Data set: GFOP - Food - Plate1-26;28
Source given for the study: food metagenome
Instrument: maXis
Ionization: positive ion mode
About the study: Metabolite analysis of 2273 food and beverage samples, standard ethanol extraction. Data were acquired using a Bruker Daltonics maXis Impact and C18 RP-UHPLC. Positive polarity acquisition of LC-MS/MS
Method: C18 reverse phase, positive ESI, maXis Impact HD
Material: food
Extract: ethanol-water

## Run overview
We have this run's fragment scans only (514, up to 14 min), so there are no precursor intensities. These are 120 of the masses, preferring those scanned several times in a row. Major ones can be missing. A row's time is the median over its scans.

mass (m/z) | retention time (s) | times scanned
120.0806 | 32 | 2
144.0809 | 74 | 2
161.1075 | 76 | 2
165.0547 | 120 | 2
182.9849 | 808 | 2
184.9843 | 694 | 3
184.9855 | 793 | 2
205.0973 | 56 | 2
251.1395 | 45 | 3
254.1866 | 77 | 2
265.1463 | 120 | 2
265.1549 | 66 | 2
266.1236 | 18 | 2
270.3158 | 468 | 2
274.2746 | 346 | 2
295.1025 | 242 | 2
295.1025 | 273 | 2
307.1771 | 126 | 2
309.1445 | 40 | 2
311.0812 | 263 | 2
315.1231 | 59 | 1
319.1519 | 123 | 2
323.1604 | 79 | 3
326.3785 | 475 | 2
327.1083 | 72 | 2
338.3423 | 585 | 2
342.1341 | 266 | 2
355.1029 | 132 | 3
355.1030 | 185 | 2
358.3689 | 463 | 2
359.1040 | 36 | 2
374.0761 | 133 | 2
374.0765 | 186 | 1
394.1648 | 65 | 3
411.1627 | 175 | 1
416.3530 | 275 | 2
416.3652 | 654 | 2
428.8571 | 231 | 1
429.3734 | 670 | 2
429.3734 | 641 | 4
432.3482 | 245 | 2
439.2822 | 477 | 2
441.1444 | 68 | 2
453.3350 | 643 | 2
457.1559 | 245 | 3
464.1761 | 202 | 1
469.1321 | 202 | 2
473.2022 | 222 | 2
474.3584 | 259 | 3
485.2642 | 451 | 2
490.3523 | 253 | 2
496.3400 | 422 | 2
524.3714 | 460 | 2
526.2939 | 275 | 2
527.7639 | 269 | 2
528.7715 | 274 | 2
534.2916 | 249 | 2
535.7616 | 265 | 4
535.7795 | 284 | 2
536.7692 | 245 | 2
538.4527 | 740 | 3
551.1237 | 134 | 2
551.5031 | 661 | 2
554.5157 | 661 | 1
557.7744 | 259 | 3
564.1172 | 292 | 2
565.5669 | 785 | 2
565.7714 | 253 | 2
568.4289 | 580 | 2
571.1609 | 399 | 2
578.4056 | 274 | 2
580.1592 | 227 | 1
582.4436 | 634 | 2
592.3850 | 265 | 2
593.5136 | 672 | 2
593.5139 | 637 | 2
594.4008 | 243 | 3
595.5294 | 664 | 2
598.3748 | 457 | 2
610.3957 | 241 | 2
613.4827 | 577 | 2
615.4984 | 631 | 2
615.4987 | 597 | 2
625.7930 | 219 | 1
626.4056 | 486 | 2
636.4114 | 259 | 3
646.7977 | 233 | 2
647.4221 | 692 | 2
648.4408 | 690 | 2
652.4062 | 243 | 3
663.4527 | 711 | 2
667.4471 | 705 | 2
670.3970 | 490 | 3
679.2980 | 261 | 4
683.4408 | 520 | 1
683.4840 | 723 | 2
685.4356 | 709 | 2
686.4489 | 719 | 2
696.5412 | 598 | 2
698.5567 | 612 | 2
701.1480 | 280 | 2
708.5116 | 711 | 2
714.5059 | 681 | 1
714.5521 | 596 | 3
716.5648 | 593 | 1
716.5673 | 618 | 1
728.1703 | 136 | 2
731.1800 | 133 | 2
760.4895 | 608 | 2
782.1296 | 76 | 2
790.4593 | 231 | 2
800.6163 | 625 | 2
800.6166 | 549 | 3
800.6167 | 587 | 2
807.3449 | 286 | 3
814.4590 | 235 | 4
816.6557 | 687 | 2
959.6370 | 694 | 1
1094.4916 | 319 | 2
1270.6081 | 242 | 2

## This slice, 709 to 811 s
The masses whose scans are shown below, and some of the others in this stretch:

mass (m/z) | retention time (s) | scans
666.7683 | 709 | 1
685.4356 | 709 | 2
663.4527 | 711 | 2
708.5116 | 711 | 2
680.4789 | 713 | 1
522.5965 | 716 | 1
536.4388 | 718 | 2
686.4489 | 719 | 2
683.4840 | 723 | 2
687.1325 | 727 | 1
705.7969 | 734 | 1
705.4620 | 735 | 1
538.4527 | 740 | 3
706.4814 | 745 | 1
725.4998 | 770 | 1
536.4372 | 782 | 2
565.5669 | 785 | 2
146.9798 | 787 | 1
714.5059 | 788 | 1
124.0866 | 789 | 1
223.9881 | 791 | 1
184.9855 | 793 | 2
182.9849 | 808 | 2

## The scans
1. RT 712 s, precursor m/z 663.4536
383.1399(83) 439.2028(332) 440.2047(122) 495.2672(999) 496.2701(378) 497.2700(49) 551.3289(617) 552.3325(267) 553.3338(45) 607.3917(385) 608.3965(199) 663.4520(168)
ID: [M+H]+, C42H63O4P, CC(C)(C)c1ccc(OP(=O)(Oc2ccc(C(C)(C)C)cc2C(C)(C)C)Oc2ccc(C(C)(C)C)cc2C(C)(C)C)c(C(C)(C)C)c1, Tris(2,4-di-tert-butylphenyl)phosphate [level 2].
Fragment ions:
  663.4520 = C42H64O4P+ precursor
  608.3965 = C38H57O4P+•
  607.3917 = C38H56O4P+
  551.3289 = C34H48O4P+
  495.2672 = C30H40O4P+
  439.2028 = C26H32O4P+
  383.1399 = C22H24O4P+

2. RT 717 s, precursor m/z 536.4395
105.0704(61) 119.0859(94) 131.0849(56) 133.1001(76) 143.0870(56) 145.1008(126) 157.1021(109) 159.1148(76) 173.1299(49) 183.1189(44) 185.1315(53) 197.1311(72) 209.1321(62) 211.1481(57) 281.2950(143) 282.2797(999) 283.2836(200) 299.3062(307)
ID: Small ions: 145.1008 C11H13+, 131.0849 C10H11+, 119.0859 C9H11+, 105.0704 C8H9+. No formula scored well. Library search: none.

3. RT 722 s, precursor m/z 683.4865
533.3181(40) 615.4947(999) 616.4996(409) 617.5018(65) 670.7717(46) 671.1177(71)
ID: Ranked ion formulas (unconfirmed): C46H67O2S+, score 0.42. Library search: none.

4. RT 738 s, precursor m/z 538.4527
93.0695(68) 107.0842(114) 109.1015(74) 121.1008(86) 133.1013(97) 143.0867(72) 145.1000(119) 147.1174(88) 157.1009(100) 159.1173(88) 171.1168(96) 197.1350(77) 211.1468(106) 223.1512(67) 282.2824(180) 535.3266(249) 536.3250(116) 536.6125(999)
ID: Small ions: 171.1168 C13H15+, 159.1173 C12H15+, 157.1009 C12H13+, 133.1013 C10H13+, 121.1008 C9H13+, 109.1015 C8H13+, 93.0695 C7H9+. No formula scored well. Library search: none.

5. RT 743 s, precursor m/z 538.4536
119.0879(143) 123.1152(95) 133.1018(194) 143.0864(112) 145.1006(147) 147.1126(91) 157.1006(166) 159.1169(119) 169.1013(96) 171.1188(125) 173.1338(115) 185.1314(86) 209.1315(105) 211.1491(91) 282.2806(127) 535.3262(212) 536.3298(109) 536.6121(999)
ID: Small ions: 169.1013 C13H13+, 159.1169 C12H15+, 157.1006 C12H13+, 147.1126 C6H15N2O2+, 145.1006 C11H13+. No formula scored well. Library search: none.

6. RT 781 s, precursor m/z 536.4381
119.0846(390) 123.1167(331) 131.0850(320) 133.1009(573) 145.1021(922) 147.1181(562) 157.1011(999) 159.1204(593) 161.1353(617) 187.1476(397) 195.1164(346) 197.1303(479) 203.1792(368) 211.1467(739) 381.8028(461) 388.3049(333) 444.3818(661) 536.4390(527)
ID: Small ions: 157.1011 C12H13+, 133.1009 C10H13+, 131.0850 C10H11+, 123.1167 C9H15+. No formula scored well. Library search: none.

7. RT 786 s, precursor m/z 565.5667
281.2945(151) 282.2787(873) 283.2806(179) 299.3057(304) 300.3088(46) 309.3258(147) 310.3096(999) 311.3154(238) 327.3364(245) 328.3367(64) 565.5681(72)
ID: [M+H]+ of C36H72N2O2; a weak lead is N-[2-(hexadecanoylamino)ethyl]octadecanamide, CCCCCCCCCCCCCCCCCC(=O)NCCNC(=O)CCCCCCCCCCCCCCC or something close to it. (p = 0.64).
Fragment ions:
  565.5681 = C36H73N2O2+ precursor
  327.3364 = C20H43N2O+
  310.3096 = C20H40NO+
  309.3258 = C20H41N2+
  299.3057 = C18H39N2O+
  282.2787 = C18H36NO+
  281.2945 = C18H37N2+

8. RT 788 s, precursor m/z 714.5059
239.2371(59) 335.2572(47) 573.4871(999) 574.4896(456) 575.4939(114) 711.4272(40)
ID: Lipid: PE 34:3 (C39H72NO8P, [M+H]+). Only the total of carbons and double bonds is known.
Fragment ions:
  573.4871 = C37H65O4+
  335.2572 = C21H35O3+
  239.2371 = C16H31O+

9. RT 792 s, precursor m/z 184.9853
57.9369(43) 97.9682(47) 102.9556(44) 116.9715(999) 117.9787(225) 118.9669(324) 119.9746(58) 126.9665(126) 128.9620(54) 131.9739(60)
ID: Likely inorganic or metal-containing ion. (p = 0.80)

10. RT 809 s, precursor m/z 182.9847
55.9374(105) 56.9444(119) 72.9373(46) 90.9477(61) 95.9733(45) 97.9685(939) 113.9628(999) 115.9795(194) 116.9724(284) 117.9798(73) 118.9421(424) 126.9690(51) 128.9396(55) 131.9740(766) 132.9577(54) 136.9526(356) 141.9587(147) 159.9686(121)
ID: Likely inorganic or metal-containing ion. (p = 0.80)

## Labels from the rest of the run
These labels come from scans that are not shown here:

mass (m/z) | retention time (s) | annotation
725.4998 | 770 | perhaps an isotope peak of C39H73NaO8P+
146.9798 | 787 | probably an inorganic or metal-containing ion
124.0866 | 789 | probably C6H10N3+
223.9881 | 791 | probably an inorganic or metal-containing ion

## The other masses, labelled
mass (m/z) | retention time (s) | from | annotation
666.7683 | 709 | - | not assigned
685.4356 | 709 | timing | probably [M+Na]+ of the molecule that gives 663.4527 (putatively Tris(2,4-di-tert-butylphenyl)phosphate), usually a lab contaminant
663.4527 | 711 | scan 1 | putatively Tris(2,4-di-tert-butylphenyl)phosphate, C42H63O4P [M+H]+, usually a lab contaminant
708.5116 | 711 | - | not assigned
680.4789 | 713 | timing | probably [M+NH4]+ of the molecule that gives 663.4527 (putatively Tris(2,4-di-tert-butylphenyl)phosphate), usually a lab contaminant
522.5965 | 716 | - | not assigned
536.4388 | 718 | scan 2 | not assigned
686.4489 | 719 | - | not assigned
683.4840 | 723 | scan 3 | not assigned
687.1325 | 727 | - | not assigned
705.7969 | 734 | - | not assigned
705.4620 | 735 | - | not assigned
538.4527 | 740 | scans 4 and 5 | not assigned
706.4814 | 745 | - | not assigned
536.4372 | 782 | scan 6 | not assigned
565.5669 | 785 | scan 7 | tentatively N-[2-(hexadecanoylamino)ethyl]octadecanamide or an isomer, C36H72N2O2 [M+H]+, usually a lab contaminant
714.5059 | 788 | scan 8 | PE 34:3, C39H72NO8P [M+H]+
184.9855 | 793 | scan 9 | probably an inorganic or metal-containing ion
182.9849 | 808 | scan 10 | probably an inorganic or metal-containing ion

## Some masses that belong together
- At 711 s, 3 masses probably come from one molecule, putatively Tris(2,4-di-tert-butylphenyl)phosphate (C42H63O4P), usually a lab contaminant: 663.4527 [M+H]+, 685.4356 [M+Na]+ and 680.4789 [M+NH4]+.